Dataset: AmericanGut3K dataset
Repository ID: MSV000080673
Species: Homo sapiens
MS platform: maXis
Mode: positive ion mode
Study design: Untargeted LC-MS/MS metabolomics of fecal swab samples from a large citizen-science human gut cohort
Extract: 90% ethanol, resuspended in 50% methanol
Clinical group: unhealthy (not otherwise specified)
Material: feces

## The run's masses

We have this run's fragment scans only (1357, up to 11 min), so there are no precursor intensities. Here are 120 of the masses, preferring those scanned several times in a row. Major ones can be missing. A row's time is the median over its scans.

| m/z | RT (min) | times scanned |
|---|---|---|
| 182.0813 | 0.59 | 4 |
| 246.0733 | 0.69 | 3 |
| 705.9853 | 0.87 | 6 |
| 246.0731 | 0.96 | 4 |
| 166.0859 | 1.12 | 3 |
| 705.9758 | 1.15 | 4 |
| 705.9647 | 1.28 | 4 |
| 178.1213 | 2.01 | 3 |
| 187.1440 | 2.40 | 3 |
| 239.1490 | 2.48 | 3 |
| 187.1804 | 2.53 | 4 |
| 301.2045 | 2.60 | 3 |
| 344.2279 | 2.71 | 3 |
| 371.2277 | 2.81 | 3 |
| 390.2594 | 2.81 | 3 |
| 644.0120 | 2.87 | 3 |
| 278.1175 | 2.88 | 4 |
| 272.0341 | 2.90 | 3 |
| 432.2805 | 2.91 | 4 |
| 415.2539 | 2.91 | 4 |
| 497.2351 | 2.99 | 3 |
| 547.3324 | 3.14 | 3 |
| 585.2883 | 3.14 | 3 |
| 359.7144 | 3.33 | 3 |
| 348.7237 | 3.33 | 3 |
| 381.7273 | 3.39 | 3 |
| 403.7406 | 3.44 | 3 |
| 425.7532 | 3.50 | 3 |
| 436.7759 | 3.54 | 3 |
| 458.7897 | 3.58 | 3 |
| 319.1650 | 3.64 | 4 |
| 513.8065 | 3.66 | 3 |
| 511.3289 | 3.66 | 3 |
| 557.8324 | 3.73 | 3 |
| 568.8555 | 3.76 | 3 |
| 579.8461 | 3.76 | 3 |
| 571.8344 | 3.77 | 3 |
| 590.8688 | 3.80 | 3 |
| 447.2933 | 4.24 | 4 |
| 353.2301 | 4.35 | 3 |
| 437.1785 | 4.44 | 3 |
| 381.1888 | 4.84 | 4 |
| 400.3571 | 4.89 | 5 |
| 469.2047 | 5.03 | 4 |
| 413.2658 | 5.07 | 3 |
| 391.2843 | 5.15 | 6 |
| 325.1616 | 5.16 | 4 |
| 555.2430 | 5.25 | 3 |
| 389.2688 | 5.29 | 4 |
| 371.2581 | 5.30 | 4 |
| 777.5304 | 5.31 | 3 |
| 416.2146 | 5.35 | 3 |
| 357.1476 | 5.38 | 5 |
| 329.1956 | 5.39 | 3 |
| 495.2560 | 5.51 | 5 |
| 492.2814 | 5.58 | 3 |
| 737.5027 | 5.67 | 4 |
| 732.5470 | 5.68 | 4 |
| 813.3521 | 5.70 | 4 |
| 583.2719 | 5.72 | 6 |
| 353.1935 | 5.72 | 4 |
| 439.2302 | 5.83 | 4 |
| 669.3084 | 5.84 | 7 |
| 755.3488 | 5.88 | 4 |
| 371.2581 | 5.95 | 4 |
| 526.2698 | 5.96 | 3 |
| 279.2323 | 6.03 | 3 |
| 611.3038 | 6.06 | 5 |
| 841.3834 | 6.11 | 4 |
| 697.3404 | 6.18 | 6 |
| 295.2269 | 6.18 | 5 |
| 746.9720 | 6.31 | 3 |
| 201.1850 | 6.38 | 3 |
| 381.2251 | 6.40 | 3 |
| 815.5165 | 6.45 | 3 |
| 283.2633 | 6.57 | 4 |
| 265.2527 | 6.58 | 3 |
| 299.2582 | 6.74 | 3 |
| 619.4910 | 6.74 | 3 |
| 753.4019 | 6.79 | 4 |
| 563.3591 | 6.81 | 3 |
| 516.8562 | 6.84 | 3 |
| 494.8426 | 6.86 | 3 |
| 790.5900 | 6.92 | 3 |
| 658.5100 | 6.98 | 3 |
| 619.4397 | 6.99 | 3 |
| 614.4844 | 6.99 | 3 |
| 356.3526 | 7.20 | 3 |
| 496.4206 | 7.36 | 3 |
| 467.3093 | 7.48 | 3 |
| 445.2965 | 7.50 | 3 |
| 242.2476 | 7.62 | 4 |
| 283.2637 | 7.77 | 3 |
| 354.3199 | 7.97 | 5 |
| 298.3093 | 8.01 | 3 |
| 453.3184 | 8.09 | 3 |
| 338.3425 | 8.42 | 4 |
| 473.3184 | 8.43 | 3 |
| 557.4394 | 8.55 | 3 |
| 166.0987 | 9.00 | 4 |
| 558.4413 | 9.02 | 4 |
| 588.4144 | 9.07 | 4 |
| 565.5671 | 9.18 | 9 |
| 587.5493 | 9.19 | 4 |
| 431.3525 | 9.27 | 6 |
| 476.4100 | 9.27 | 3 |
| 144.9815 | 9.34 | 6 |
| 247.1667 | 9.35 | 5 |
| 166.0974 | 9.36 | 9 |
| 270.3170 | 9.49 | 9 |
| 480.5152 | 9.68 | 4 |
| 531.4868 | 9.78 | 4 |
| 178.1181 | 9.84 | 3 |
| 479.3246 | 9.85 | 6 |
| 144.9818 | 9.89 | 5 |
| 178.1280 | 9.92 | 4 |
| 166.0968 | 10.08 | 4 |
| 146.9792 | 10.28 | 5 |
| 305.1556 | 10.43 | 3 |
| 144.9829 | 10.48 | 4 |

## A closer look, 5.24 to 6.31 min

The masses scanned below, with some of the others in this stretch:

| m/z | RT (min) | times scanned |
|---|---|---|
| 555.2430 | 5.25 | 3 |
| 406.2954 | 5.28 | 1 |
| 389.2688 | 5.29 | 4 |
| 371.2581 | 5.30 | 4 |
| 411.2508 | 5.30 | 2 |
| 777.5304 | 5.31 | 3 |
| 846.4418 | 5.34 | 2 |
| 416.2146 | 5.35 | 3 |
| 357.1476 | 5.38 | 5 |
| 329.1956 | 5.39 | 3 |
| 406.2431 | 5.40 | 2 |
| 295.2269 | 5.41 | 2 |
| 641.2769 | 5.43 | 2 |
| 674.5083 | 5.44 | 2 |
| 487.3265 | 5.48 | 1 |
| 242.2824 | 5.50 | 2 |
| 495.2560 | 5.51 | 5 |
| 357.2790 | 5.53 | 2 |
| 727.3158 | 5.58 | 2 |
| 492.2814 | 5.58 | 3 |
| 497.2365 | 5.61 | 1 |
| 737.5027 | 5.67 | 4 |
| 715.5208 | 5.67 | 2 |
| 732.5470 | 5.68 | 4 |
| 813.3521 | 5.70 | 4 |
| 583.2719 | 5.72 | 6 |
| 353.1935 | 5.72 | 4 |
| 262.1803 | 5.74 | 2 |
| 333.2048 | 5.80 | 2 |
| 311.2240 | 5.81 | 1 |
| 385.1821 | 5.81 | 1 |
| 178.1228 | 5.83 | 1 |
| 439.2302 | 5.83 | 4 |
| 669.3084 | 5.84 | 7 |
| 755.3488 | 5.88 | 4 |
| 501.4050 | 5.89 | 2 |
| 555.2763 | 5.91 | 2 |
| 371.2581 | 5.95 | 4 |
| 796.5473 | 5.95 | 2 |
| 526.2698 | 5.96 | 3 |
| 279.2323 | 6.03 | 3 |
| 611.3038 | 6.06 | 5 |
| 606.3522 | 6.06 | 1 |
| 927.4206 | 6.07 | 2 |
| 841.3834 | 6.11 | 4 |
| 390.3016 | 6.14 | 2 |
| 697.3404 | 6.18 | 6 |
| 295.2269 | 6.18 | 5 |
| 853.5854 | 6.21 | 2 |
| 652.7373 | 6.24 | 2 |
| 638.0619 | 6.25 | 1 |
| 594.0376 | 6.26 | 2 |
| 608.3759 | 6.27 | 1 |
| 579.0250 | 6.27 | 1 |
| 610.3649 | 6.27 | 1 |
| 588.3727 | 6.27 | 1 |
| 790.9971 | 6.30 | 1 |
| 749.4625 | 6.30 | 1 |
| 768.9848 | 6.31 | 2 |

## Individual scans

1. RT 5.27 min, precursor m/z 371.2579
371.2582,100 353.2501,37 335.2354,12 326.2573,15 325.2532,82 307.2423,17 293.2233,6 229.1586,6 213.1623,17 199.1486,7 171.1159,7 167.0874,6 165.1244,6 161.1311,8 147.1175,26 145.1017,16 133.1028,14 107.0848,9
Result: Composition C24H35O3+; not identified further. Possibly formed in the source. Confidence 1.00.
Peaks:
- 107.0848: C8H11+
- 145.1017: C11H13+
- 147.1175: C11H15+
- 161.1311: C12H17+
- 171.1159: C13H15+
- 199.1486: C15H19+
- 213.1623: C16H21+
- 229.1586: C16H21O+
- 307.2423: C23H31+ (CH2O2 + H2O lost)
- 325.2532: C23H33O+ (CH2O2 lost)
- 335.2354: C24H31O+ (2 H2O lost)
- 371.2582: precursor

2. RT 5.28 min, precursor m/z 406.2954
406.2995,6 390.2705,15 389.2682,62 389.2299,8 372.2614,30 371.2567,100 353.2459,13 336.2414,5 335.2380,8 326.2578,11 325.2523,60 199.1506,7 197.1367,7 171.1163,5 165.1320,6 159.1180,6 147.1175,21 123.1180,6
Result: Composition C24H40NO4+; not identified further. Confidence 1.00.
Peaks:
- 147.1175: C11H15+
- 171.1163: C13H15+
- 325.2523: C23H33O+
- 335.2380: C24H31O+
- 353.2459: C24H33O2+ (2 H2O + NH3 lost)
- 371.2567: C24H35O3+ (H2O + NH3 lost)
- 389.2682: C24H37O4+ (NH3 lost)

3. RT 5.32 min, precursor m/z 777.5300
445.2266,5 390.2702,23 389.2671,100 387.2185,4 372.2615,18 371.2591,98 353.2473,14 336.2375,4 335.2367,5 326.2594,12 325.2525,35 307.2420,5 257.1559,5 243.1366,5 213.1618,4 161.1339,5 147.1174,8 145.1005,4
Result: Composition C48H73O8+; not identified further. Confidence 1.00.
Peaks:
- 145.1005: C11H13+
- 147.1174: C11H15+
- 243.1366: C16H19O2+
- 307.2420: C23H31+
- 325.2525: C23H33O+
- 326.2594: C23H34O+•
- 335.2367: C24H31O+
- 353.2473: C24H33O2+
- 371.2591: C24H35O3+
- 389.2671: C24H37O4+

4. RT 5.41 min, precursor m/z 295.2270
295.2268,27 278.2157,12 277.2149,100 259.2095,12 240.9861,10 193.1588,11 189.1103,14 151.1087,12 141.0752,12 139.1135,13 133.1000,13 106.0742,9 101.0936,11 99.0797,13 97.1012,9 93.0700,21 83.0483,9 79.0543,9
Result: Composition C18H31O3+; not identified further. Confidence 1.00.
Peaks:
- 79.0543: C6H7+
- 83.0483: C5H7O+
- 93.0700: C7H9+
- 97.1012: C7H13+
- 99.0797: C6H11O+
- 133.1000: C10H13+
- 193.1588: C13H21O+
- 277.2149: C18H29O2+ (H2O lost)
- 295.2268: precursor

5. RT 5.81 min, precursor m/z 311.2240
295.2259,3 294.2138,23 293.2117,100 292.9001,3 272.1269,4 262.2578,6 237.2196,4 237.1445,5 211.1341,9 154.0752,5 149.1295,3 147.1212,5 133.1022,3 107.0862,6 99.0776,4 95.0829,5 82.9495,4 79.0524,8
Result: Losses from the precursor: H2O to 293.2117. By mass alone: 107.0862 C8H11+.

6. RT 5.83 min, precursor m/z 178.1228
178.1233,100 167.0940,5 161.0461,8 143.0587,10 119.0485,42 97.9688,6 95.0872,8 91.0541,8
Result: Composition C11H16NO+; not identified further. Confidence 0.98.
Peaks:
- 91.0541: C7H7+ (C4H9NO lost)
- 119.0485: C8H7O+ (C3H9N lost)
- 178.1233: precursor

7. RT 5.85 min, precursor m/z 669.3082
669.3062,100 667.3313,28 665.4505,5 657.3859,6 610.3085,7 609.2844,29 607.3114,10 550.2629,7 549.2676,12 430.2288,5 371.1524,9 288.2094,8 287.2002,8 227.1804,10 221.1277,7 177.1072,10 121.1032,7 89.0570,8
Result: Ion formula probably C31H50NaO14+.

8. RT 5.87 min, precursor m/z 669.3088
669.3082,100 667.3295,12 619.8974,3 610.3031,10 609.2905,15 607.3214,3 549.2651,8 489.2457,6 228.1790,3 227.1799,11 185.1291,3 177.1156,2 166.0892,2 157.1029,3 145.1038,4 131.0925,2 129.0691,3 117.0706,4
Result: Ion formula probably C31H50NaO14+. This scan alone may not settle the call.

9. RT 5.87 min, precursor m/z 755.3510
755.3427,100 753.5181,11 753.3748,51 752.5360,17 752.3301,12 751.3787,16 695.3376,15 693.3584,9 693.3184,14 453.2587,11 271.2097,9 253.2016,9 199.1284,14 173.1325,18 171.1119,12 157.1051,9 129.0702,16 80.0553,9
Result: By mass alone: 173.1325 C13H17+, 129.0702 C10H9+.

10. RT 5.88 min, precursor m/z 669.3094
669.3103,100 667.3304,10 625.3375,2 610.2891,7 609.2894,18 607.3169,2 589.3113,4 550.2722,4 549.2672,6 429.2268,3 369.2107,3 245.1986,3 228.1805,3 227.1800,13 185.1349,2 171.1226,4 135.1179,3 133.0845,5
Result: Ion formula probably C31H50NaO14+. This scan alone may not settle the call.

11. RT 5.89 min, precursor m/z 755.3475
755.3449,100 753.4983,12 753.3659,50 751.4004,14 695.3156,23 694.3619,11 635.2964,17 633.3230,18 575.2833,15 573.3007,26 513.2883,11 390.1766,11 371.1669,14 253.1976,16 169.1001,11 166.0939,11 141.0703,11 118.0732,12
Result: Ion formula probably C35H56NaO16+. Another ion of the same compound would help confirm this.

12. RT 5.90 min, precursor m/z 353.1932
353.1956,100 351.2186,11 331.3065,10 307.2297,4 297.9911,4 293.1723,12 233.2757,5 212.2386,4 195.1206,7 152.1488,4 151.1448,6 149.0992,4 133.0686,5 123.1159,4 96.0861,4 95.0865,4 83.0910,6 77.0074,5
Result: Losses from the precursor: C2H4O2 to 293.1723. By mass alone: 123.1159 C9H15+.

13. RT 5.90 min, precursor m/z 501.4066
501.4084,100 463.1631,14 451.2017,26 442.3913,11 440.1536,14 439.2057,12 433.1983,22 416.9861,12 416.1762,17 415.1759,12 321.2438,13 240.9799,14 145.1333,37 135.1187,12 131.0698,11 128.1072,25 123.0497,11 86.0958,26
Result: By mass alone: 128.1072 C7H14NO+, 86.0958 C5H12N+. Possible markers: 86.0958 (leucine or isoleucine immonium).

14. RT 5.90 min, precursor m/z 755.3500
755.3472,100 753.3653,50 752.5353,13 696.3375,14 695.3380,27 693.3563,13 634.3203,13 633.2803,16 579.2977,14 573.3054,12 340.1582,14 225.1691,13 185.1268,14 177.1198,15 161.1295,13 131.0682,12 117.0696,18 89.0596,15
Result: By mass alone: 117.0696 C9H9+, 89.0596 C4H9O2+. Possible markers: 89.0596 (polyethylene glycol unit).

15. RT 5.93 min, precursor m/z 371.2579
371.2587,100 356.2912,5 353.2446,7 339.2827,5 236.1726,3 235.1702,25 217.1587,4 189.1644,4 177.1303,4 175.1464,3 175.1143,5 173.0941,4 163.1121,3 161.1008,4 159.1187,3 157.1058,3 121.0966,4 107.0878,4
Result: Composition C24H35O3+; not identified further.

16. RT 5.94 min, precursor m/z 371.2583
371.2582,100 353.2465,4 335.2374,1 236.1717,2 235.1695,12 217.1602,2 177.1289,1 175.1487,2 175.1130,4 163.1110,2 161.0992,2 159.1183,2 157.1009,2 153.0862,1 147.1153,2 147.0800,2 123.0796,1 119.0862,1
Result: Composition C24H35O3+; not identified further. Confidence 0.98. Likely class: Steroids and steroid derivatives. This scan alone may not settle the call.
Peaks:
- 119.0862: C9H11+
- 123.0796: C8H11O+
- 147.0800: C10H11O+
- 157.1009: C12H13+
- 163.1110: C11H15O+
- 175.1487: C13H19+
- 235.1695: C15H23O2+
- 335.2374: C24H31O+ (2 H2O lost)
- 353.2465: C24H33O2+ (H2O lost)
- 371.2582: precursor

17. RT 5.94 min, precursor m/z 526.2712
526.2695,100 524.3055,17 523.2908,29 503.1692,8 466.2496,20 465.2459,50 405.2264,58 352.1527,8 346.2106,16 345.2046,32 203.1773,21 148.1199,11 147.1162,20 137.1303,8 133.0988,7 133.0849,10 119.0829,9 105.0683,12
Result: By mass alone: 147.1162 C11H15+.

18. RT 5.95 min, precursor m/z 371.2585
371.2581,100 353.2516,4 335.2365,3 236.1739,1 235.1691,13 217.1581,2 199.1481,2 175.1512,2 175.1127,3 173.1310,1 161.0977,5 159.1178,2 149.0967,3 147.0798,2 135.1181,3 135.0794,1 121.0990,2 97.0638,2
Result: [M+H]+ of C24H34O3, probably 3-oxochola-4,6-dien-24-oate, CC(CCC(=O)O)C1CCC2C3C=CC4=CC(=O)CCC4(C)C3CCC12C. Confidence 0.83.
Peaks:
- 97.0638: C6H9O+
- 135.0794: C9H11O+
- 147.0798: C10H11O+
- 149.0967: C10H13O+
- 173.1310: C13H17+
- 199.1481: C15H19+
- 217.1581: C15H21O+
- 235.1691: C15H23O2+
- 335.2365: C24H31O+ (2 H2O lost)
- 371.2581: precursor
Possible structures for C24H34O3 [M+H]+ (probability):
- 3-oxochola-4,6-dien-24-oate, CC(CCC(=O)O)C1CCC2C3C=CC4=CC(=O)CCC4(C)C3CCC12C (83%)
- C=CCC1CC2=CC(=O)CCC2(C)C2CCC3(C)C(CC(=O)O)CCC3C12 (3%)
- other (14%)

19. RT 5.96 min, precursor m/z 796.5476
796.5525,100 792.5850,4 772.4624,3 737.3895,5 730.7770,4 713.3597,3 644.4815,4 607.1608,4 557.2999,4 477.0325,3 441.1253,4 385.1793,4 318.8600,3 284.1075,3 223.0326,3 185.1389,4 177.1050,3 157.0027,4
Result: Ion formula probably C42H80NNaO9P+. Another ion of the same compound would help confirm this.

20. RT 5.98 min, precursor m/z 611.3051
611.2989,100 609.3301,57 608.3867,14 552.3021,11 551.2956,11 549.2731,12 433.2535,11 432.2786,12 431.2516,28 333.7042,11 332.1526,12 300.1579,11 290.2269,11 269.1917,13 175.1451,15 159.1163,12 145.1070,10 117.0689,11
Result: Ion formula probably C29H48NaO12+. This scan alone may not settle the call.

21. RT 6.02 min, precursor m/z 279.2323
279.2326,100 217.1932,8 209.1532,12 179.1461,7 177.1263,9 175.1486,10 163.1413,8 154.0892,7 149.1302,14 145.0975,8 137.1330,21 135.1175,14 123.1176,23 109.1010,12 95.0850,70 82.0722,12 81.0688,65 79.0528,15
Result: Probably FA 18:3, C18H30O2, as [M+H]+. Confidence 0.76.
Peaks:
- 81.0688: C6H9+
- 95.0850: C7H11+
- 109.1010: C8H13+
- 123.1176: C9H15+
- 135.1175: C10H15+
- 137.1330: C10H17+
- 175.1486: C13H19+
- 177.1263: C12H17O+
- 209.1532: C13H21O2+ (C5H10 lost)
- 217.1932: C16H25+ (C2H6O2 lost)
- 279.2326: precursor

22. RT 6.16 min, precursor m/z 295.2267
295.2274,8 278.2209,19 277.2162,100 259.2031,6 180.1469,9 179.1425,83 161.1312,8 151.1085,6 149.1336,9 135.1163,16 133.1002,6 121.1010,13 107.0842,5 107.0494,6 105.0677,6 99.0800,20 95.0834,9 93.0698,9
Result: C18H30O3, seen as [M+H]+: FA 18:3;O. The places of the oxygens and of any double bond are not determined.
Peaks:
- 93.0698: C7H9+
- 99.0800: C6H11O+
- 107.0494: C7H7O+
- 121.1010: C9H13+
- 133.1002: C10H13+
- 135.1163: C10H15+
- 161.1312: C12H17+
- 179.1425: C12H19O+
- 277.2162: C18H29O2+ (H2O lost)
- 295.2274: precursor

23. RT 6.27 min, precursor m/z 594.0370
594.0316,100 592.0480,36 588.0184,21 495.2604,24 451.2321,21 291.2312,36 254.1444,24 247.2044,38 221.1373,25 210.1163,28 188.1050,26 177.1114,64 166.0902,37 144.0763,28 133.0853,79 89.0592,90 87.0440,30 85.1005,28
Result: By mass alone: 89.0592 C4H9O2+, 87.0440 C4H7O2+, 85.1005 C6H13+. Possible markers: 89.0592 (polyethylene glycol unit).

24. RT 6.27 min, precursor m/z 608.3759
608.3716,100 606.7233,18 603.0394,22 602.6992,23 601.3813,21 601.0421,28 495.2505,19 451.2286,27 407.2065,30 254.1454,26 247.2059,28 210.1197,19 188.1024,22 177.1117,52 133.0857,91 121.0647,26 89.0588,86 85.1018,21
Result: By mass alone: 89.0588 C4H9O2+, 85.1018 C6H13+. Possible markers: 89.0588 (polyethylene glycol unit).

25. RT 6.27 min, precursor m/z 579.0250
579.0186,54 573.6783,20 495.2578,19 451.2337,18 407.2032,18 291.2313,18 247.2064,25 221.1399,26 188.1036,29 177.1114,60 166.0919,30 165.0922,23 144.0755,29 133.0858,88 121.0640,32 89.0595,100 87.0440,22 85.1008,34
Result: By mass alone: 144.0755 C5H10N3O2+, 89.0595 C4H9O2+, 87.0440 C4H7O2+, 85.1008 C6H13+. Possible markers: 89.0595 (polyethylene glycol unit).

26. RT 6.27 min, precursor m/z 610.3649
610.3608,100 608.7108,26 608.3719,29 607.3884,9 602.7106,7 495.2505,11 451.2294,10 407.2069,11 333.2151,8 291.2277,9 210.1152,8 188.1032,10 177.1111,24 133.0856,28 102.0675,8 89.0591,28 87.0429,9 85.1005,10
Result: By mass alone: 89.0591 C4H9O2+, 87.0429 C4H7O2+, 85.1005 C6H13+. Possible markers: 89.0591 (polyethylene glycol unit).

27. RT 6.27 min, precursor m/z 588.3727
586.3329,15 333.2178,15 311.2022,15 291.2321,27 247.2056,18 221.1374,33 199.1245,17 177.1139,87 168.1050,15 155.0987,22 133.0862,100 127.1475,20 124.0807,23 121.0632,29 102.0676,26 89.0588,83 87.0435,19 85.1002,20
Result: By mass alone: 133.0862 C6H13O3+, 127.1475 C9H19+, 89.0588 C4H9O2+, 87.0435 C4H7O2+, 85.1002 C6H13+. Possible markers: 133.0862 (polyethylene glycol unit), 89.0588 (polyethylene glycol unit).

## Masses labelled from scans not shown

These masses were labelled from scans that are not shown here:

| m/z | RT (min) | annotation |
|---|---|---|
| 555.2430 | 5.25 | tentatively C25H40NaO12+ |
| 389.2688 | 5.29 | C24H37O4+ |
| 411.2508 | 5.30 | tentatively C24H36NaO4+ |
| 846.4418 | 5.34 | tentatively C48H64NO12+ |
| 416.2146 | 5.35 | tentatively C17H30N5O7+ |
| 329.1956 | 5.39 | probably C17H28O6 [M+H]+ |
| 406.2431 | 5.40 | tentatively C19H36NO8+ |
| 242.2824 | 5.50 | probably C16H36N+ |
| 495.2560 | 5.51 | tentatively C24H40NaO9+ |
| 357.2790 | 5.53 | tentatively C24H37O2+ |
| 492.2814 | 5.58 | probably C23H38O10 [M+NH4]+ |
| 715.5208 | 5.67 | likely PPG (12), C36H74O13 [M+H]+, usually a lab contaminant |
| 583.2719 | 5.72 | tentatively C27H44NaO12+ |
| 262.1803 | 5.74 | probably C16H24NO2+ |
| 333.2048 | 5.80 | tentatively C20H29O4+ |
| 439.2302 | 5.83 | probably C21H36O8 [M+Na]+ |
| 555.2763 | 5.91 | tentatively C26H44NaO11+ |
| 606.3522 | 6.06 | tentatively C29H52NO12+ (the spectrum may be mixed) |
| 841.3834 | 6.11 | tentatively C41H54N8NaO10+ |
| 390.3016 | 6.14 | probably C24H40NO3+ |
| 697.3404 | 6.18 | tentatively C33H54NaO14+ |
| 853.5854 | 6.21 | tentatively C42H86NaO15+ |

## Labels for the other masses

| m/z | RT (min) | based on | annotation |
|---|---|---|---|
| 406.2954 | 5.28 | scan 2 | C24H40NO4+ |
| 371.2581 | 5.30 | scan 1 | C24H35O3+ |
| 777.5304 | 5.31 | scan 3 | C48H73O8+ |
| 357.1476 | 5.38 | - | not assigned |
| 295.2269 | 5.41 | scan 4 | C18H31O3+ |
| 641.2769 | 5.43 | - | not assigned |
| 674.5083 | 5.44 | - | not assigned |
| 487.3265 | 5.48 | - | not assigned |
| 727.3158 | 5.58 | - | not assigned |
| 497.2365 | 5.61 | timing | probably [M+Na]+ of the molecule that gives 492.2814 (C23H38O10) |
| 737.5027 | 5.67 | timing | probably [M+Na]+ of the molecule that gives 715.5208 (likely PPG (12)), usually a lab contaminant |
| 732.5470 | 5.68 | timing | probably [M+NH4]+ of the molecule that gives 715.5208 (likely PPG (12)), usually a lab contaminant |
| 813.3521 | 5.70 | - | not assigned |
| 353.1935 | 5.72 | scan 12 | not assigned |
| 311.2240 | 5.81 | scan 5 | not assigned |
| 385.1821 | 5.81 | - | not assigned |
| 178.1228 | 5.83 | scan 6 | C11H16NO+ |
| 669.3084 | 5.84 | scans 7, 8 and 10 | tentatively C31H50NaO14+ |
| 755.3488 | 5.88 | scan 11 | tentatively C35H56NaO16+ |
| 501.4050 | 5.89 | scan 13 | not assigned |
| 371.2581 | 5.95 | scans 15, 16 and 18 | likely 3-oxochola-4,6-dien-24-oate, C24H34O3 [M+H]+ |
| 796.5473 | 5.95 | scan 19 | tentatively C42H80NNaO9P+ |
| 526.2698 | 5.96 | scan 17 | not assigned |
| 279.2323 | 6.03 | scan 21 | likely FA 18:3, C18H30O2 [M+H]+ |
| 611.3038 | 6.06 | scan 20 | tentatively C29H48NaO12+ |
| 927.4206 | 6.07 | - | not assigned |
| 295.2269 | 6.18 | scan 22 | putatively FA 18:3;O, C18H30O3 [M+H]+ |
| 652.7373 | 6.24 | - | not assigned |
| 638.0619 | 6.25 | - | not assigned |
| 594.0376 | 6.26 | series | likely an ethoxylated polymer, one of a series 44.026 Da apart in neutral mass |
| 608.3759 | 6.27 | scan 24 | not assigned |
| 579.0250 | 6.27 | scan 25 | not assigned |
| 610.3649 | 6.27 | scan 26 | not assigned |
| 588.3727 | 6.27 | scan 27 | not assigned |
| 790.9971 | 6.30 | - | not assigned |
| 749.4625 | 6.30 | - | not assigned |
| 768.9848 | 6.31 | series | likely an ethoxylated polymer, one of a series 44.026 Da apart in neutral mass |

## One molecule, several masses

- At 5.58 min, 2 masses probably come from one molecule, C23H38O10: 492.2814 [M+NH4]+ and 497.2365 [M+Na]+.
- At 5.67 min, 3 masses probably come from one molecule, likely PPG (12) (C36H74O13), usually a lab contaminant: 715.5208 [M+H]+, 737.5027 [M+Na]+ and 732.5470 [M+NH4]+.